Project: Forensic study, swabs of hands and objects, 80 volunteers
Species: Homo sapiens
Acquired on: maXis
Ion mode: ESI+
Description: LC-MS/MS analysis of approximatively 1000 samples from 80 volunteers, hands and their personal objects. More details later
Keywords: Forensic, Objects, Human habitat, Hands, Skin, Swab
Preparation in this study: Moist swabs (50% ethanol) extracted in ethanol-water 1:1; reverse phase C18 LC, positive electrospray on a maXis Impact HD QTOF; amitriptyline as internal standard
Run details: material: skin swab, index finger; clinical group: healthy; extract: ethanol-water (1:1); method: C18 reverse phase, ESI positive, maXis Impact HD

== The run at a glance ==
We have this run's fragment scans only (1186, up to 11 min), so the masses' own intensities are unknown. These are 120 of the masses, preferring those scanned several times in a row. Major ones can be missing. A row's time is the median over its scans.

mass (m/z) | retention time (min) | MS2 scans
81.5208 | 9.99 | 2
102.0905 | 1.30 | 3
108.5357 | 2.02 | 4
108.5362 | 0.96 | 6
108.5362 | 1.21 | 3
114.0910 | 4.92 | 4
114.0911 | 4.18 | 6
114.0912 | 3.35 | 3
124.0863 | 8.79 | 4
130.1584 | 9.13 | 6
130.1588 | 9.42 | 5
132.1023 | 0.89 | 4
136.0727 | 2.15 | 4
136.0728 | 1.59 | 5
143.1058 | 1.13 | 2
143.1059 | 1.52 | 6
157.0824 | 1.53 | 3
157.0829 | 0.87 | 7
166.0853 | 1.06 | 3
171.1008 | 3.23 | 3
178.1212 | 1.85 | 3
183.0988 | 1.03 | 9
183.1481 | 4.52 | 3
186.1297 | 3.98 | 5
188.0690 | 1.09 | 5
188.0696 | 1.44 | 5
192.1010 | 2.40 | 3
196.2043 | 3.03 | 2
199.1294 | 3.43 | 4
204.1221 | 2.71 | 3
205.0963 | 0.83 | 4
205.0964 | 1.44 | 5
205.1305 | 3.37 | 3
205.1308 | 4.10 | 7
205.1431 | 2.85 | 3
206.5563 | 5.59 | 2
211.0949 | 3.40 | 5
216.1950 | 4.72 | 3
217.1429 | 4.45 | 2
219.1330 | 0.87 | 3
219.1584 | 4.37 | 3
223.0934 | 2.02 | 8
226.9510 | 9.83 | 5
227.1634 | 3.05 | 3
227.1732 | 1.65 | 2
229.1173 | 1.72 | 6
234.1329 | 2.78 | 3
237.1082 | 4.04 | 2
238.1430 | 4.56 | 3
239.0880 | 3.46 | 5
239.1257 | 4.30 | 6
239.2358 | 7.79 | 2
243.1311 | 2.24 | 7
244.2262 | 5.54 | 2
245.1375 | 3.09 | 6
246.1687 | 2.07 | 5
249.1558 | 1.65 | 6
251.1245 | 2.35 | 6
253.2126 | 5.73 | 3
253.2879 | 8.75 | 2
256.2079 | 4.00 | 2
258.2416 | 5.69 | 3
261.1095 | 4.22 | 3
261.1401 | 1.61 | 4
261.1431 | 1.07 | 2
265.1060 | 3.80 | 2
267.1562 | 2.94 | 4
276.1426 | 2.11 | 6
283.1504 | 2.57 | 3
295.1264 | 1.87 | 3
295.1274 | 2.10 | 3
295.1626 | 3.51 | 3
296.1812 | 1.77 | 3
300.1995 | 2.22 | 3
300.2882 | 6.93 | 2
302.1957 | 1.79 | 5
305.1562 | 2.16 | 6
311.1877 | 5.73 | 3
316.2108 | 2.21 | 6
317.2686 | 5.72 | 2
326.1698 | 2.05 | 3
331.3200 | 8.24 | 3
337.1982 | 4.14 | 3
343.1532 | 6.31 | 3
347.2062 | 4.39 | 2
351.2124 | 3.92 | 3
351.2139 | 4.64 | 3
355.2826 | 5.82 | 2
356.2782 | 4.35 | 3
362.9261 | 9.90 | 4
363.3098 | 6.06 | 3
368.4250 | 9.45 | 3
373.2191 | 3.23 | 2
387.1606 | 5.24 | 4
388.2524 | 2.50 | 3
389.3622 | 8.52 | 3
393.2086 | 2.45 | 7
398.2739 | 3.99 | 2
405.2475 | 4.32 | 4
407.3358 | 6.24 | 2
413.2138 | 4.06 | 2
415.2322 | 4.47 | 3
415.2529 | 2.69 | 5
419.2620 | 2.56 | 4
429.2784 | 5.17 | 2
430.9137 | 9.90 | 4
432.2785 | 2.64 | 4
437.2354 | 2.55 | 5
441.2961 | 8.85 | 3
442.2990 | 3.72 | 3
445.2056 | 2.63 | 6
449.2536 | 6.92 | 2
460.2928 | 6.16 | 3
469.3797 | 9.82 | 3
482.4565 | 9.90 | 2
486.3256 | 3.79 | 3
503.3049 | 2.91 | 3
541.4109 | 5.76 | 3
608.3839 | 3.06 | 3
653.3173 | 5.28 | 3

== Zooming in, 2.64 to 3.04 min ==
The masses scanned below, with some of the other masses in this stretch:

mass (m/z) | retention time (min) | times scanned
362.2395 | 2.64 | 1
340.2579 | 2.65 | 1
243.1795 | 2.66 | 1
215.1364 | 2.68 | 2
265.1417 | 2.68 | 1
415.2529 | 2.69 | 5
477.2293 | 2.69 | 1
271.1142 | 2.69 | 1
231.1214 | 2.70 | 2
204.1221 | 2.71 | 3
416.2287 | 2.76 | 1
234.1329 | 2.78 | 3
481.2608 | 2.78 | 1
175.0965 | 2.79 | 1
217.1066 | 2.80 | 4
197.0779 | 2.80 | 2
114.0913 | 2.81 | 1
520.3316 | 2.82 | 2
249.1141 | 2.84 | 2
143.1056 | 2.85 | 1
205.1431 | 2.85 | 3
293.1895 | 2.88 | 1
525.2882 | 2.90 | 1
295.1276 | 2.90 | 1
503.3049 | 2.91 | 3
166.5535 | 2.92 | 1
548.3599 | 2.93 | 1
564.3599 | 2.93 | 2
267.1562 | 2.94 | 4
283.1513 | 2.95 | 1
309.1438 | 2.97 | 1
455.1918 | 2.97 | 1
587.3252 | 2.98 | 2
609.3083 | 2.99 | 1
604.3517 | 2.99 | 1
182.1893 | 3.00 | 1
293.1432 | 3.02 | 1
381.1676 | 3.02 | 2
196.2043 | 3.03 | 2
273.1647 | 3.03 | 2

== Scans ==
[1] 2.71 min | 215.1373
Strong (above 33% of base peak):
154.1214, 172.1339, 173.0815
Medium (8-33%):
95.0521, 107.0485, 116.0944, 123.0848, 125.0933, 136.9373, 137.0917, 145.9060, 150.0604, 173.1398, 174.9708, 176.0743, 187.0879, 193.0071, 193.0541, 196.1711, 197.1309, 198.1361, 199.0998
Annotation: Composition C10H19N2O3+; not identified further. This scan alone may not settle the call.

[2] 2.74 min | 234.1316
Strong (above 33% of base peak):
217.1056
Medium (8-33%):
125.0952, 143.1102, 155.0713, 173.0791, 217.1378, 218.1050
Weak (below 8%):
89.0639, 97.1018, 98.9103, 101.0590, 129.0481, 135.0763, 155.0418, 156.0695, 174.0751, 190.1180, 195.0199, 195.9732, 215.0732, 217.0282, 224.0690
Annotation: [M+NH4]+ of C10H16O5; best candidate, uncertain: Lactone G (AA-DEG), O=C1CCCCC(=O)OCCOCCO1. This scan alone may not settle the call.
Ranked candidates for C10H16O5 [M+NH4]+: Lactone G (AA-DEG), O=C1CCCCC(=O)OCCOCCO1, p=0.51; 6-O-ethenyl 1-O-(2-hydroxyethyl) hexanedioate, C=COC(=O)CCCCC(=O)OCCO, p=0.04; 6-(2-ethenoxyethoxy)-6-oxohexanoic acid, C=COCCOC(=O)CCCCC(=O)O, p=0.03; something else, p=0.42
Peaks: 217.1056 = C10H17O5+ (loss of NH3); 174.0751 = C7H12NO4+ (loss of C3H8O); 173.0791 = C8H13O4+ (loss of C2H7NO); 125.0952 = C8H13O+ (loss of C2H7NO4); 101.0590 = C5H9O2+ (loss of C5H11NO3); 97.1018 = C7H13+ (loss of C3H7NO5)

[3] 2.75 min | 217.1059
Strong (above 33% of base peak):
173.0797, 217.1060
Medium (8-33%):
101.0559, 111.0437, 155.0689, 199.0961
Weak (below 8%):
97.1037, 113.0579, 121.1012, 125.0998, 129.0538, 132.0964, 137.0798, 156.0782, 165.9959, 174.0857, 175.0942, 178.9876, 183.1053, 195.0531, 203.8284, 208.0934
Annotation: [M+Na]+ of C9H14N4O; best candidate, uncertain: Azimexon, CC(C)(N1CC1C#N)N1CC1C(N)=O.

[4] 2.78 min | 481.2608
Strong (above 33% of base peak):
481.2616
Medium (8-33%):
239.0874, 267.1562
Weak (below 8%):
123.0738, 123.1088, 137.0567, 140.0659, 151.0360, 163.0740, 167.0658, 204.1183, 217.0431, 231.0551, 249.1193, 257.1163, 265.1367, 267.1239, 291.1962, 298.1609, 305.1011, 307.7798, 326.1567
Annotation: Tentative composition C20H42NaO11+. This ion alone may not settle the call.

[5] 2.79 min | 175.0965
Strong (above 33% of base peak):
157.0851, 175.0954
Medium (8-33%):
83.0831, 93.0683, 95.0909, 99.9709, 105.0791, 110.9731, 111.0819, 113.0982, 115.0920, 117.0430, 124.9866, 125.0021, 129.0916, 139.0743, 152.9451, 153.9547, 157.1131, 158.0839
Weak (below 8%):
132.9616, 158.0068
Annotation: Ion C8H15O4+, likely [M+H]+ of C8H14O4; structure open.
Peaks: 175.0954 = C8H15O4+ precursor; 157.0851 = C8H13O3+ (loss of H2O); 139.0743 = C8H11O2+ (loss of 2 H2O); 129.0916 = C7H13O2+ (loss of CH2O2)

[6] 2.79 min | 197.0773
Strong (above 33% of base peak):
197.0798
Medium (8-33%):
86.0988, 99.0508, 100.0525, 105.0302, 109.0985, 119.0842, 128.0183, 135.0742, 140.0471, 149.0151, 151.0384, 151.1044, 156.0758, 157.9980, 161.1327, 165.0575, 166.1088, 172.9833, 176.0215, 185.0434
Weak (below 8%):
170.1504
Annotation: Elutes with scan 5, and together they fit one molecule, C8H14O4, as [M+H]+ there and [M+Na]+ here. Going by this scan only: Small ions: 156.0758 C6H10N3O2+.

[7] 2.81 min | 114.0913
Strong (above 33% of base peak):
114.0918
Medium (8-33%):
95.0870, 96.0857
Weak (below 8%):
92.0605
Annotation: Tentative composition C6H12NO+.

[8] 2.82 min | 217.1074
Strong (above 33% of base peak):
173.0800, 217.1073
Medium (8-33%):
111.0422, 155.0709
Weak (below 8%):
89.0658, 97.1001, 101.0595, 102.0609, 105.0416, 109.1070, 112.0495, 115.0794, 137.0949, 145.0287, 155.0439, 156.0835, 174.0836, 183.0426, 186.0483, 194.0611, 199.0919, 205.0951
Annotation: [M+H]+ of C10H16O5; best candidate, uncertain: Lactone G (AA-DEG), O=C1CCCCC(=O)OCCOCCO1. This scan alone may not settle the call.
Ranked candidates for C10H16O5 [M+H]+: Lactone G (AA-DEG), O=C1CCCCC(=O)OCCOCCO1, p=0.58; something else, p=0.42
Peaks: 217.1073 = C10H17O5+ precursor; 173.0800 = C8H13O4+ (loss of C2H4O); 155.0709 = C8H11O3+ (loss of C2H6O2); 137.0949 = C9H13O+ (loss of CH4O4); 101.0595 = C5H9O2+ (loss of C5H8O3); 97.1001 = C7H13+ (loss of C3H4O5)

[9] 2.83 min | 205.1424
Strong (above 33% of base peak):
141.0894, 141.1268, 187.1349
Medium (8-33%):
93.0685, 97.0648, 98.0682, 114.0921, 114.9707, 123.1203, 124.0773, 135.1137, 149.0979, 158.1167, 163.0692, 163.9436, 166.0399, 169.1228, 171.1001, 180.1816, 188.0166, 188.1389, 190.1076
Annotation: Tentative composition C10H21O4+. Much of the strong signal is not assigned to this ion.

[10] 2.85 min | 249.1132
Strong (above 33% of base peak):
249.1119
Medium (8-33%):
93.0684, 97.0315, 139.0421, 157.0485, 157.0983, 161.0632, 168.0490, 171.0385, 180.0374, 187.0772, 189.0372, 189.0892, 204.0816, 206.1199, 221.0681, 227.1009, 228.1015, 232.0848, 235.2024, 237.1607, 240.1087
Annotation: Tentative composition C14H17O4+. This scan alone may not settle the call.

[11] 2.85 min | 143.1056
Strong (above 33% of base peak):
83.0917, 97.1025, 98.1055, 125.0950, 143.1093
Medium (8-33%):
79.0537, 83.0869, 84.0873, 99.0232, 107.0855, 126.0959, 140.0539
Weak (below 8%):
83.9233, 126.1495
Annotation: Neutral losses: H2O to 125.0950, 2 H2O to 107.0855.

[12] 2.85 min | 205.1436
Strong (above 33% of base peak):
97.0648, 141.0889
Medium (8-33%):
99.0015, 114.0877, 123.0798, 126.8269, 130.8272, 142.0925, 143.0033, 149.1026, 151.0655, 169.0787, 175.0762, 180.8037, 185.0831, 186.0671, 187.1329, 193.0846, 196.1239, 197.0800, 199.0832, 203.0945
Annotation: Ion C10H21O4+, likely [M+H]+ of C10H20O4; structure open. Much of the strong signal is not assigned to this ion.

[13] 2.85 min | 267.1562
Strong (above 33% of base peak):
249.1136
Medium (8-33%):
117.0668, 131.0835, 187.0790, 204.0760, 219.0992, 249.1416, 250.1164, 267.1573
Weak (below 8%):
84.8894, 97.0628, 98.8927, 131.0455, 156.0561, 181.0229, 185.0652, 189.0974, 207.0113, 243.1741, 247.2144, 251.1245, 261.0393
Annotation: No annotation.

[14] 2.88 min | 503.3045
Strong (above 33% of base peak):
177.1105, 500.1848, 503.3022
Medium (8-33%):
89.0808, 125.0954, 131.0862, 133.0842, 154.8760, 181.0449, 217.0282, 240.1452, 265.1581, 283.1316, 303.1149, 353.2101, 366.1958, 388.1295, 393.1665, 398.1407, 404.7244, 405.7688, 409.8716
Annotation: Composition C22H47O12+; not identified further. This scan alone may not settle the call. Much of the strong signal is not assigned to this ion.

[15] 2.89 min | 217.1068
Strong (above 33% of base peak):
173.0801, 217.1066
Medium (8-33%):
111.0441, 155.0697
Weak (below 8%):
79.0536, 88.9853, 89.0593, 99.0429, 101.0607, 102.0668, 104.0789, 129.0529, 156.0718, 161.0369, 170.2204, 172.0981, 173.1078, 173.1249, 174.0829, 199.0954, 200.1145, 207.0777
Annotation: [M+H]+ of C10H16O5; best candidate, uncertain: Lactone G (AA-DEG), O=C1CCCCC(=O)OCCOCCO1. This scan alone may not settle the call.
Ranked candidates for C10H16O5 [M+H]+: Lactone G (AA-DEG), O=C1CCCCC(=O)OCCOCCO1, p=0.58; something else, p=0.42
Peaks: 217.1066 = C10H17O5+ precursor; 199.0954 = C10H15O4+ (loss of H2O); 173.0801 = C8H13O4+ (loss of C2H4O); 155.0697 = C8H11O3+ (loss of C2H6O2); 111.0441 = C6H7O2+ (loss of C4H10O3); 99.0429 = C5H7O2+ (loss of C5H10O3); 89.0593 = C4H9O2+ (loss of C6H8O3)

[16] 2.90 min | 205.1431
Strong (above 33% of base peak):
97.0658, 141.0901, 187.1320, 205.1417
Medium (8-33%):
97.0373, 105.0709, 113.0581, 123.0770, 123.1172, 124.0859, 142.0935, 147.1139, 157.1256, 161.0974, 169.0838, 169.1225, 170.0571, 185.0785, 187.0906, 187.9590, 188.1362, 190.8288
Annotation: Ion C10H21O4+, likely [M+H]+ of C10H20O4; structure open.

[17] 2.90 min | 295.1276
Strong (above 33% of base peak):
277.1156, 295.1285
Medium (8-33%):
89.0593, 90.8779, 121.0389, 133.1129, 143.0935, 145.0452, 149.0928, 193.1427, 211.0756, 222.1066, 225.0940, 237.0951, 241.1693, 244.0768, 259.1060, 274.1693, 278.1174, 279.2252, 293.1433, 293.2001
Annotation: Tentative composition C14H19N2O5+.

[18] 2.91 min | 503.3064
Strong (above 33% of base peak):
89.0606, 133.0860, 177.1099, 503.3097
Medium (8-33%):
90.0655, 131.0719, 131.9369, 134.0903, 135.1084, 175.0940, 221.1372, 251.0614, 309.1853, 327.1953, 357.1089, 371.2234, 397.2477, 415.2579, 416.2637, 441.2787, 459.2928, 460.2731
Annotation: Small ions: 133.0860 C6H13O3+, 89.0606 C4H9O2+. Possible markers: 133.0860 (polyethylene glycol unit), 89.0606 (polyethylene glycol unit).

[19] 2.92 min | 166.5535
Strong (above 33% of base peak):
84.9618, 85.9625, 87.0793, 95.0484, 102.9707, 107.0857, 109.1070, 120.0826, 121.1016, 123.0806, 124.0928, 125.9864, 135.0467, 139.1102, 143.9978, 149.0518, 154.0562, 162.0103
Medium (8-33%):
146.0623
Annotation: Unassigned.

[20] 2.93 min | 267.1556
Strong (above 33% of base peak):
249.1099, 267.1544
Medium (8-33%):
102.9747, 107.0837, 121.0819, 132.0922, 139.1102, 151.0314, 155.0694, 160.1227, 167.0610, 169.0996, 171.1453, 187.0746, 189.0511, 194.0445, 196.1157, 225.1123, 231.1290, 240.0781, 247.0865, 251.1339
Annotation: Tentative composition C13H24NaO4+. This ion alone may not settle the call. Much of the strong signal is not assigned to this ion.

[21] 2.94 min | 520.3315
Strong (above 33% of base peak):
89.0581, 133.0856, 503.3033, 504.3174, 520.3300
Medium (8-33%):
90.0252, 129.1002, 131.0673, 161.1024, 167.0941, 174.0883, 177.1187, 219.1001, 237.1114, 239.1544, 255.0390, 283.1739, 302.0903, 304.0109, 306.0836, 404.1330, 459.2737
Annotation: Tentative composition C22H50NO12+. Much of the strong signal is not assigned to this ion.

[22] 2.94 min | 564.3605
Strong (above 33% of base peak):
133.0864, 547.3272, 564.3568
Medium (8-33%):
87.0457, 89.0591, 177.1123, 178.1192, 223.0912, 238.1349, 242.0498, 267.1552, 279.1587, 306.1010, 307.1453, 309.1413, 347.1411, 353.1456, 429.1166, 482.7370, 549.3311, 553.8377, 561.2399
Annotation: Tentative composition C24H54NO13+. This scan alone may not settle the call.

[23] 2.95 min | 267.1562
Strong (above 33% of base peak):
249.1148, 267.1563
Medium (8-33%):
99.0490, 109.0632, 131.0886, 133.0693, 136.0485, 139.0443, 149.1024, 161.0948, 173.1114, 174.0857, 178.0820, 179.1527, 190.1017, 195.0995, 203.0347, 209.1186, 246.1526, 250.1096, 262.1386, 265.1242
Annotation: Tentative composition C13H24NaO4+. This ion alone may not settle the call. Much of the strong signal is not assigned to this ion.

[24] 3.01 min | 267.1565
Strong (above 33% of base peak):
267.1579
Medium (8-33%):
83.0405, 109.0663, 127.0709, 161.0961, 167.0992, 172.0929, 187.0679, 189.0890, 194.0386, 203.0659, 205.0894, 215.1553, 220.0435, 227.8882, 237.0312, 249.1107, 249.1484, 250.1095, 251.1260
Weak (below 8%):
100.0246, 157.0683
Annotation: Tentative composition C13H24NaO4+. This ion alone may not settle the call.

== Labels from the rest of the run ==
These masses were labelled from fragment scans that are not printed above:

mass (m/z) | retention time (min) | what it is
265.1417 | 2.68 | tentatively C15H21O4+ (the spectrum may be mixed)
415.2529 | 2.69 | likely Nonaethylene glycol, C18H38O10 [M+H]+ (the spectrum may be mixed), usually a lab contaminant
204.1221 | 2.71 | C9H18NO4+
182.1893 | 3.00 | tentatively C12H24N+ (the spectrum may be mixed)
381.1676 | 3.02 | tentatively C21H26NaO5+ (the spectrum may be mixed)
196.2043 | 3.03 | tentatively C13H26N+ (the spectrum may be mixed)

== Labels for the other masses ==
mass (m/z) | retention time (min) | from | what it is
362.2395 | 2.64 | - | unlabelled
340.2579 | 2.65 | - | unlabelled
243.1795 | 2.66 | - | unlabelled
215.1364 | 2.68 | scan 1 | probably C10H19N2O3+
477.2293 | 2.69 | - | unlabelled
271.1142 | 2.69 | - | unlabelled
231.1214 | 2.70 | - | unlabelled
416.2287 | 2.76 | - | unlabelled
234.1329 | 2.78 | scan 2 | tentatively Lactone G (AA-DEG), C10H16O5 [M+NH4]+, usually a lab contaminant
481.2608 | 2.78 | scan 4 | tentatively C20H42NaO11+
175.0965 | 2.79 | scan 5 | probably C8H14O4 [M+H]+
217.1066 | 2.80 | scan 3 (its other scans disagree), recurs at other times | tentatively Azimexon, C9H14N4O [M+Na]+ (perhaps background, or a peak's tail)
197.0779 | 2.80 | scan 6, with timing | probably [M+Na]+ of the molecule that gives 175.0965 (C8H14O4)
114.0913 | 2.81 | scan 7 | tentatively C6H12NO+
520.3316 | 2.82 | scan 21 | tentatively C22H50NO12+ (the spectrum may be mixed), in a PEG-type series, so probably a contaminant
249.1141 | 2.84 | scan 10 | tentatively C14H17O4+
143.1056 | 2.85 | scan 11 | unlabelled
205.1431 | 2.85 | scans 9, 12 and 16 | probably C10H20O4 [M+H]+ (the spectrum may be mixed)
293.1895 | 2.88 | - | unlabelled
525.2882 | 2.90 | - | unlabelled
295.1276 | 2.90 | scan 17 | tentatively C14H19N2O5+
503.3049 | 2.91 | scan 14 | probably C22H47O12+ (the spectrum may be mixed)
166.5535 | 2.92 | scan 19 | unlabelled
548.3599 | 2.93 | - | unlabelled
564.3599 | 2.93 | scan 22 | tentatively C24H54NO13+, in a PEG-type series, so probably a contaminant
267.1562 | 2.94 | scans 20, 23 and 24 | tentatively C13H24NaO4+ (the spectrum may be mixed)
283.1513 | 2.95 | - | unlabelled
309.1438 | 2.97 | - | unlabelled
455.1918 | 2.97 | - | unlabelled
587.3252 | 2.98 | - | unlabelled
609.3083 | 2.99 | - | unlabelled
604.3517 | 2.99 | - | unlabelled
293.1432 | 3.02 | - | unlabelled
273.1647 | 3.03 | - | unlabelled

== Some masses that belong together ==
- At 2.79 min, 2 masses probably come from one molecule, C8H14O4: 175.0965 [M+H]+ and 197.0779 [M+Na]+.